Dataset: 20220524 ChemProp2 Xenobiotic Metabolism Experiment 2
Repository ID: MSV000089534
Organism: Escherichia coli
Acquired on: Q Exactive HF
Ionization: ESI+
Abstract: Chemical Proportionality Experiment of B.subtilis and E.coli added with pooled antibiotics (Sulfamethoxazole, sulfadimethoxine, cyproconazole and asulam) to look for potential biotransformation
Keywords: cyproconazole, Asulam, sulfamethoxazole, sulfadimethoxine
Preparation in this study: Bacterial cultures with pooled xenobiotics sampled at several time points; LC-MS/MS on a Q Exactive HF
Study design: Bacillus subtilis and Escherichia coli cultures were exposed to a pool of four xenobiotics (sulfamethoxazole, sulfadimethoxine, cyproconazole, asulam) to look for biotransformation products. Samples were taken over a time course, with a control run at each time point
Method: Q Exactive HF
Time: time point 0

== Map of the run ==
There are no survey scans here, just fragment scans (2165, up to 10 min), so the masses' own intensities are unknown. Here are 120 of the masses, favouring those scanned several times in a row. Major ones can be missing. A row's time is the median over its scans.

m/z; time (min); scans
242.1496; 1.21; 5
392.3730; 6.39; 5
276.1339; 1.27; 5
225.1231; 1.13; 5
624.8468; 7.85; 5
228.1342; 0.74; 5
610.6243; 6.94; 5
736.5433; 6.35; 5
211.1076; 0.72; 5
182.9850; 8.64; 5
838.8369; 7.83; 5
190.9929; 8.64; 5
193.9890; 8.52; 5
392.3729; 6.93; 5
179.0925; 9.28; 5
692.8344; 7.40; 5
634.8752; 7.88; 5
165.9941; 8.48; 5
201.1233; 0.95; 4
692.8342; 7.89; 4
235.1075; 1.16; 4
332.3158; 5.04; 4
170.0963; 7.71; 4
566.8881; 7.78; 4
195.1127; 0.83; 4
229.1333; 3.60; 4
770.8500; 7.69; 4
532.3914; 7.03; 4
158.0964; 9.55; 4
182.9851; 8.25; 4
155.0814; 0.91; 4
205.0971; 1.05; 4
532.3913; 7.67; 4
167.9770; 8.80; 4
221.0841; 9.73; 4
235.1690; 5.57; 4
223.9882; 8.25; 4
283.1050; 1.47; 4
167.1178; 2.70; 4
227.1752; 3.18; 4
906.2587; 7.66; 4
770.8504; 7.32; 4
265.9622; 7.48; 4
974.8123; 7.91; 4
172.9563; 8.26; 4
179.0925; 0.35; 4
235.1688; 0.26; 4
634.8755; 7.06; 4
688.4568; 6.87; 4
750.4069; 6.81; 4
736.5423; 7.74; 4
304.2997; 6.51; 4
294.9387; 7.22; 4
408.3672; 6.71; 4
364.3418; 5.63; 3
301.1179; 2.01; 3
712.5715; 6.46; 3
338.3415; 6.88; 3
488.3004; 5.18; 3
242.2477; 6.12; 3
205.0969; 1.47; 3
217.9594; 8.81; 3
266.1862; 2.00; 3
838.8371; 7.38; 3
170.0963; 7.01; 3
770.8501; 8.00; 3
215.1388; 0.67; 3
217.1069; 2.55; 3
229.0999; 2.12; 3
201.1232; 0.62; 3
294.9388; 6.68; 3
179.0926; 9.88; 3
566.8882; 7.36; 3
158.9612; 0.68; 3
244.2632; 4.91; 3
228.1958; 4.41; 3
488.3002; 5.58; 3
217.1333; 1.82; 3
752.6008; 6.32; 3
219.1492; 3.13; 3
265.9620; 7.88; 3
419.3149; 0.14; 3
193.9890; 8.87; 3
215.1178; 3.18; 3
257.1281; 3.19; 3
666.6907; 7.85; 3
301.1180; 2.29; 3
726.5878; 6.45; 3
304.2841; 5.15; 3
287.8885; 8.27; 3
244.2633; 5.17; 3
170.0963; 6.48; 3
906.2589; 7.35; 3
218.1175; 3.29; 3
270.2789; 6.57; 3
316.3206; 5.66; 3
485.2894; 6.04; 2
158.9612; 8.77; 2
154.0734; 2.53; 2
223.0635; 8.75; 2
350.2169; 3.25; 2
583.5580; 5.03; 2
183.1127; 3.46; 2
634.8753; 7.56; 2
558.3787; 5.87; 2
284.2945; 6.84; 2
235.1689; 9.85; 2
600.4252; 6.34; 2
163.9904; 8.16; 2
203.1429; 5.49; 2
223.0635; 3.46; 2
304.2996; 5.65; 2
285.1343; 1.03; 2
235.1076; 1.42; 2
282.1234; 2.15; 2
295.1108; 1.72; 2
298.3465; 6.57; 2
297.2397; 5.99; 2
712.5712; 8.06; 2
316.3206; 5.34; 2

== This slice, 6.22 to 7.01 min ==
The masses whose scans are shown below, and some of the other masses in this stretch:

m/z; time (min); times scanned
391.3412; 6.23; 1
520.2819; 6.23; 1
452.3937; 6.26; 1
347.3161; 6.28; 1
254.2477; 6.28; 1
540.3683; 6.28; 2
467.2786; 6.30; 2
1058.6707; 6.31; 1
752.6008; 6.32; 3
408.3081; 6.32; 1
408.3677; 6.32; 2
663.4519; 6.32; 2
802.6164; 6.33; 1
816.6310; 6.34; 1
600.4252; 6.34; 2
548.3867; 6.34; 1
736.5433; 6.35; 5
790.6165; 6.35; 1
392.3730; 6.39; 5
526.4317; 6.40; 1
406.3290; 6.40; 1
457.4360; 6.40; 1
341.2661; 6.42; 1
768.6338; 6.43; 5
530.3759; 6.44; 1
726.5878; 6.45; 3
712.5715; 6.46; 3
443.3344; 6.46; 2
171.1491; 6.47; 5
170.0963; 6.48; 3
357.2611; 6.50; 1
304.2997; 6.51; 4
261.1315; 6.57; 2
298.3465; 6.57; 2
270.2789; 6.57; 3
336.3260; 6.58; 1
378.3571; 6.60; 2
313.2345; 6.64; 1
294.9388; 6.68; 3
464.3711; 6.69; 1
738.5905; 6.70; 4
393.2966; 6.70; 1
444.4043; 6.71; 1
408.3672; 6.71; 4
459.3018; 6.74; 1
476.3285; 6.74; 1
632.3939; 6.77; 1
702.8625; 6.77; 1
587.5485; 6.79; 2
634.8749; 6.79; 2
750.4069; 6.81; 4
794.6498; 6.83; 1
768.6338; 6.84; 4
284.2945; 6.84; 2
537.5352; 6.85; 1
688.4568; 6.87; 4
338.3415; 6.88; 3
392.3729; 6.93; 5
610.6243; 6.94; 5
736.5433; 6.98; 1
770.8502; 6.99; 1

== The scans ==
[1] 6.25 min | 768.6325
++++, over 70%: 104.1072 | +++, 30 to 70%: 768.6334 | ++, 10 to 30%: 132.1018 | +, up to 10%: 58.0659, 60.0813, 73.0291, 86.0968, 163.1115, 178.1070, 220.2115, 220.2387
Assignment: Tentative composition C45H86NO8+.

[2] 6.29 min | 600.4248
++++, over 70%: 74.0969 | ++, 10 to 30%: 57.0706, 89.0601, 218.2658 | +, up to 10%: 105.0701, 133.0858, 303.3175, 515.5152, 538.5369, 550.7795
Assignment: By mass alone: 105.0701 C8H9+, 89.0601 C4H9O2+, 74.0969 C4H12N+. Tentative formulas, best first: C36H58NO6+ 0.42.

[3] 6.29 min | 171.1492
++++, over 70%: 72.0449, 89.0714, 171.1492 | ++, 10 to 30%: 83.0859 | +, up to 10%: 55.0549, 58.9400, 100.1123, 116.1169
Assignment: C9H19N2O+; most likely C9H18N2O as [M+H]+. No structure assigned. (p = 0.90).
Chance of each structure for C9H18N2O [M+H]+: 3-Cyclohexyl-1,1-dimethylurea, CN(C)C(=O)NC1CCCCC1: 0.28; other: 0.72

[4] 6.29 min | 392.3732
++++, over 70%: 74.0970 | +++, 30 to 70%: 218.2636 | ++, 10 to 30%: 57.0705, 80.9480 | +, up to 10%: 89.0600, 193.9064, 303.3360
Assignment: Tentative composition C22H50NO4+. (p = 0.87) Likely class: Organooxygen compounds. This scan alone may not settle the call.

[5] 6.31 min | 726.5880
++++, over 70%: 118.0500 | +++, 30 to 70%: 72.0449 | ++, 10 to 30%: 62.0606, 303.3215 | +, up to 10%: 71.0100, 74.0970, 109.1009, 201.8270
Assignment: Tentative formulas, best first: C42H80NO8+ 0.60. Top candidate: [M+H]+ of C42H79NO8. Under C42H80NO8+: fragment formulas: 118.0500 C4H8NO3+, 74.0970 C4H12N+, 72.0449 C3H6NO+, 62.0606 C2H8NO+.

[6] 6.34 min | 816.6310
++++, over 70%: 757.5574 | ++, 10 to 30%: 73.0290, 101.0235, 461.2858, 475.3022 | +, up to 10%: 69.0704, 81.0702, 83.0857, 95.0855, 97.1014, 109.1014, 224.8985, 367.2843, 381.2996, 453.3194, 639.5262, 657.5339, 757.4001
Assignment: Precursor loses C3H9N to 757.5574. By mass alone: 101.0235 C4H5O3+, 95.0855 C7H11+.

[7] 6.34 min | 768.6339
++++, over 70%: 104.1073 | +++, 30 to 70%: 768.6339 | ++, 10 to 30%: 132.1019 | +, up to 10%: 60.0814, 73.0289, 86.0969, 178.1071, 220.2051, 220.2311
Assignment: Assigned product ions: 132.1019 C6H14NO2+, 104.1073 C5H14NO+, 73.0289 C3H5O2+, 60.0814 C3H10N+. Tentative composition C45H86NO8+.

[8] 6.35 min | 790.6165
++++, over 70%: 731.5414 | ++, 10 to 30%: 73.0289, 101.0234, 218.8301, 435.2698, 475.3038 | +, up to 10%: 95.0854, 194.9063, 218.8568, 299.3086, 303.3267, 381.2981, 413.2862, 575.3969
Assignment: Tentative composition C45H85NNaO8+.

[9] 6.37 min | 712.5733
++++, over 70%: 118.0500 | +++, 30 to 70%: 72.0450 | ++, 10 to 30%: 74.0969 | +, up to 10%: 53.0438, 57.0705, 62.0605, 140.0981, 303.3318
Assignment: By mass alone: 118.0500 C4H8NO3+, 74.0969 C4H12N+, 62.0605 C2H8NO+.

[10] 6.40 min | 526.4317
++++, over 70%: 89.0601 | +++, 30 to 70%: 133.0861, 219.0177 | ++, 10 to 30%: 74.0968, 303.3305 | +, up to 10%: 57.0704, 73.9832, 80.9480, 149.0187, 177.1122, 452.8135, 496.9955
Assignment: Tentative composition C27H60NO8+. The call may need more than this one scan. (p = 0.54).
Chance of each structure for C27H56O8 [M+NH4]+: CCCCCCCCCCCCCOCCOCCOCCOCCOCCOCCOCCO: 0.16; CC(C)CCCCCCCCCCOCCOCCOCCOCCOCCOCCOCCO: 0.04; other: 0.80

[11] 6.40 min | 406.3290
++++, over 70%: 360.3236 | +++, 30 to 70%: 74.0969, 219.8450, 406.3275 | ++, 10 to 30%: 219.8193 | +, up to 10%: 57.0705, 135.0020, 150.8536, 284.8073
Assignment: Precursor loses CH2O2 to 360.3236. Tentative composition C23H45NNaO3+. This scan alone may not settle the call. (p = 0.90).
Chance of each structure for C23H45NO3 [M+Na]+: Serinolamide A, CCCCCCCCCCCCCC=CCCC(=O)N(C)C(CO)COC: 0.26; other: 0.74

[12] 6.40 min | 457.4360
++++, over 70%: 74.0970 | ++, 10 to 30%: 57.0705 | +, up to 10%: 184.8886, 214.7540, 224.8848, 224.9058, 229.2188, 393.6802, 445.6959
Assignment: By mass alone: 74.0970 C4H12N+. Tentative formulas, best first: C27H57N2O3+ 0.34.

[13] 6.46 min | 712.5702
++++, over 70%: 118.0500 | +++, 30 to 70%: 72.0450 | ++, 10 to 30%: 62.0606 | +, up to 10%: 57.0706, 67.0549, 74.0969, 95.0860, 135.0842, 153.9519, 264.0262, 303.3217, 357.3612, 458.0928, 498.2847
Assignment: By mass alone: 118.0500 C4H8NO3+, 74.0969 C4H12N+.

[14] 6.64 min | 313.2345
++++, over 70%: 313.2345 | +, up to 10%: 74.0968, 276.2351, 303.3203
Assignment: Composition C16H34NaO4+; not identified further. This ion alone may not settle the call.

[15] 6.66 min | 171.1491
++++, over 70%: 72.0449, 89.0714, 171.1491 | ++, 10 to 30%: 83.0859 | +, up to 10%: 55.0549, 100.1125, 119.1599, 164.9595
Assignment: C9H19N2O+; most likely C9H18N2O as [M+H]+. No structure assigned. (p = 0.90).
Chance of each structure for C9H18N2O [M+H]+: 3-Cyclohexyl-1,1-dimethylurea, CN(C)C(=O)NC1CCCCC1: 0.28; other: 0.72

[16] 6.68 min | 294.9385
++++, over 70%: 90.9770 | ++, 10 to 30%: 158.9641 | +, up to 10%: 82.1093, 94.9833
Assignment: Likely salt cluster ion. (p = 0.65)

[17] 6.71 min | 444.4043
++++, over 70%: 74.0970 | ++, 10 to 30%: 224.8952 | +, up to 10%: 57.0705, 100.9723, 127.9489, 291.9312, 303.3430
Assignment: Composition C26H54NO4+; not identified further. This scan alone may not settle the call. (p = 0.92).
Chance of each structure for C26H53NO4 [M+H]+: (1-hydroxy-3-octadecoxypropan-2-yl) N-butylcarbamate, CCCCCCCCCCCCCCCCCCOCC(CO)OC(=O)NCCCC: 0.19; other: 0.81

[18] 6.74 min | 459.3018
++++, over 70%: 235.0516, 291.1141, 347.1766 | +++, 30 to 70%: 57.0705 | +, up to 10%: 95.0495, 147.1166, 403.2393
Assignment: Assigned ions: 403.2393 C24H36O3P+, 347.1766 C20H28O3P+, 291.1141 C16H20O3P+, 235.0516 C12H12O3P+, 57.0705 C4H9+. C28H44O3P+; most likely C28H43O3P as [M+H]+. No structure assigned. (p = 0.89). Likely class: Benzene and substituted derivatives.
Chance of each structure for C28H43O3P [M+H]+: bis(2,4-ditert-butylphenyl) hydrogen phosphite, CC(C)(C)c1ccc(OP(O)Oc2ccc(C(C)(C)C)cc2C(C)(C)C)c(C(C)(C)C)c1: 0.49; bis(3,5-ditert-butylphenyl) hydrogen phosphite, CC(C)(C)c1cc(OP(O)Oc2cc(C(C)(C)C)cc(C(C)(C)C)c2)cc(C(C)(C)C)c1: 0.03; bis(3,4-ditert-butylphenyl) hydrogen phosphite, CC(C)(C)c1ccc(OP(O)Oc2ccc(C(C)(C)C)c(C(C)(C)C)c2)cc1C(C)(C)C: 0.03; other: 0.45

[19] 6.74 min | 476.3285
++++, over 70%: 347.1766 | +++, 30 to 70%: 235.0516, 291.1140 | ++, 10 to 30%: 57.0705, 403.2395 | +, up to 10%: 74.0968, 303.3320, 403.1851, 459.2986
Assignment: Elutes with scan 18, and the two masses fit one molecule, C28H43O3P, as [M+H]+ there and [M+NH4]+ here. So this ion is probably C28H47NO3P+.
Chance of each structure for C28H43O3P [M+NH4]+: bis(2,4-ditert-butylphenyl) hydrogen phosphite, CC(C)(C)c1ccc(OP(O)Oc2ccc(C(C)(C)C)cc2C(C)(C)C)c(C(C)(C)C)c1: 0.44; other: 0.56

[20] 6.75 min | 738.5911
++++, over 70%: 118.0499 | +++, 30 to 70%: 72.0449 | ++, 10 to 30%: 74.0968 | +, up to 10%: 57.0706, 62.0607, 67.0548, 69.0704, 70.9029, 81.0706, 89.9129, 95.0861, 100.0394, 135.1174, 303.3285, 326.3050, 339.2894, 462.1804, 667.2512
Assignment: By mass alone: 118.0499 C4H8NO3+, 74.0968 C4H12N+, 72.0449 C3H6NO+. Tentative formulas, best first: C40H86NO6P2+ 0.39.

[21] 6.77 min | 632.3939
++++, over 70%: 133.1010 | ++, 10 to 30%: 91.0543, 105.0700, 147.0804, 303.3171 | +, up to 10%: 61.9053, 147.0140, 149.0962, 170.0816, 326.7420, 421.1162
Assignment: Tentative formulas, best first: C39H54NO6+ 0.60. Under C39H54NO6+: assigned ions: 170.0816 C8H12NO3+, 149.0962 C10H13O+, 147.0804 C10H11O+, 133.1010 C10H13+, 105.0700 C8H9+, 91.0543 C7H7+.

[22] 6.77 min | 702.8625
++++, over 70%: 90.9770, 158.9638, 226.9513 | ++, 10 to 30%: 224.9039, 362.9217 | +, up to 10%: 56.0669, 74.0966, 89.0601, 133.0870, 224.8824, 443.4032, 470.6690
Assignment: By mass alone: 89.0601 C4H9O2+, 74.0966 C4H12N+.

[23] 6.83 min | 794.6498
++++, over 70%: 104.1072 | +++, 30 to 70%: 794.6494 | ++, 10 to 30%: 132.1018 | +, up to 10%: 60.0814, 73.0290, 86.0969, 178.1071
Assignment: Tentative composition C47H88NO8+. (p = 0.67)

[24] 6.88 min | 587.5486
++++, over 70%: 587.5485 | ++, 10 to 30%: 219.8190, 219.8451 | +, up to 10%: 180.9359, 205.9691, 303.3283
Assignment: Likely inorganic or metal-containing ion. (p = 0.65)

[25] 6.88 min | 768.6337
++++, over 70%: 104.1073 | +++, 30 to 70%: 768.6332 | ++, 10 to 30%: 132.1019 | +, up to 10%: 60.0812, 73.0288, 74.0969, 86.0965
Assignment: Assigned product ions: 132.1019 C6H14NO2+, 104.1073 C5H14NO+, 60.0812 C3H10N+. Tentative composition C45H86NO8+.

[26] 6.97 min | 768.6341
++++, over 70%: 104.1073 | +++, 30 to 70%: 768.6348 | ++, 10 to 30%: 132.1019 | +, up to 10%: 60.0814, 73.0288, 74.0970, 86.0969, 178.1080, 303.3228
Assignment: Tentative composition C45H86NO8+.

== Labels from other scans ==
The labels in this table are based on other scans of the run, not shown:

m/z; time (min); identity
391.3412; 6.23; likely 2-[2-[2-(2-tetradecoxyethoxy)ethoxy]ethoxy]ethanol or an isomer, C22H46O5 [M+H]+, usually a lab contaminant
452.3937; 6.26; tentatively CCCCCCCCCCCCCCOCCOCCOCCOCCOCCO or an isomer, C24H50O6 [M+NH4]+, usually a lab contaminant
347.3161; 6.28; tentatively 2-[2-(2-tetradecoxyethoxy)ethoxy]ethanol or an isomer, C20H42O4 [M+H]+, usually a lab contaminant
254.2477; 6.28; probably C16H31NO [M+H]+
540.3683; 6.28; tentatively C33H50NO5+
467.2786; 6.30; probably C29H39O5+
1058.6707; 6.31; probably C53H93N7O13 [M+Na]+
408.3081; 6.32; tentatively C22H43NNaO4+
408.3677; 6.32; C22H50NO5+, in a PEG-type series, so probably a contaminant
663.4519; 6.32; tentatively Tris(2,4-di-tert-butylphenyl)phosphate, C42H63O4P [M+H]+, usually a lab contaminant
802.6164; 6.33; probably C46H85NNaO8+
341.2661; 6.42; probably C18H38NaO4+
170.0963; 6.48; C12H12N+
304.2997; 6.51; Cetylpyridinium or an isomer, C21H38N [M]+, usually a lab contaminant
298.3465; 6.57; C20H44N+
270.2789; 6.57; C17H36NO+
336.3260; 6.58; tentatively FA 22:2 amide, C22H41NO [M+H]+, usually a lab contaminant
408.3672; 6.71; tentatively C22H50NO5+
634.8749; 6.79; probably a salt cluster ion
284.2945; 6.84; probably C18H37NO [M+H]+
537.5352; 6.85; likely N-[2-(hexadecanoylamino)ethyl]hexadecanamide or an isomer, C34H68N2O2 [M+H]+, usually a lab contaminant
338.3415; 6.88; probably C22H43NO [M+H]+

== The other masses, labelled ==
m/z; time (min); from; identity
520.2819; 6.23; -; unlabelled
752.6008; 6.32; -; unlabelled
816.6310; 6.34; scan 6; unlabelled
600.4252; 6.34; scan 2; unlabelled
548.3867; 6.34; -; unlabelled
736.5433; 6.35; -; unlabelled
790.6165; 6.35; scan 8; tentatively C45H85NNaO8+
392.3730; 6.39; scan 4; tentatively C22H50NO4+
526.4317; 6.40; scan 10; tentatively C27H60NO8+, in a PEG-type series, so probably a contaminant
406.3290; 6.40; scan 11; tentatively C23H45NNaO3+
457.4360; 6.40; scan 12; unlabelled
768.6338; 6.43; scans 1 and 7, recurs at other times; tentatively C45H86NO8+ (perhaps background, or a peak's tail)
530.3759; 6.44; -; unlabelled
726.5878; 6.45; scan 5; unlabelled
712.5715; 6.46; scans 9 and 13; unlabelled
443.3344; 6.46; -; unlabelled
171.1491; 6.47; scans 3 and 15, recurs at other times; probably C9H18N2O [M+H]+ (perhaps background, or a peak's tail)
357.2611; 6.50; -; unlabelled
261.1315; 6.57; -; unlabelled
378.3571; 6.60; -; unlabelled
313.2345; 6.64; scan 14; probably C16H34NaO4+
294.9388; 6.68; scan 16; probably a salt cluster ion
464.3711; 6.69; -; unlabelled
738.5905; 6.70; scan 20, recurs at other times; unlabelled (perhaps background, or a peak's tail)
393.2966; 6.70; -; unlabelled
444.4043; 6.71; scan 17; probably C26H54NO4+
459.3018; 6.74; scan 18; probably C28H43O3P [M+H]+
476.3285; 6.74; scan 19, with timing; probably [M+NH4]+ of the molecule that gives 459.3018 (C28H43O3P)
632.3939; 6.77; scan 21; unlabelled
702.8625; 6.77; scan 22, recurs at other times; unlabelled (perhaps background, or a peak's tail)
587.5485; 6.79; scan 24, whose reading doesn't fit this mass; unlabelled
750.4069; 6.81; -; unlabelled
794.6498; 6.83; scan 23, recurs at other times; tentatively C47H88NO8+ (perhaps background, or a peak's tail)
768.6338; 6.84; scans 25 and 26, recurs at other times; tentatively C45H86NO8+ (perhaps background, or a peak's tail)
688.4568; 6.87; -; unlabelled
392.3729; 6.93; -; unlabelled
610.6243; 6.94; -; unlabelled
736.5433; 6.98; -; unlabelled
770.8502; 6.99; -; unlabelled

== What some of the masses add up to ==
- At 6.74 min, 2 masses probably come from one molecule, C28H43O3P: 459.3018 [M+H]+ and 476.3285 [M+NH4]+.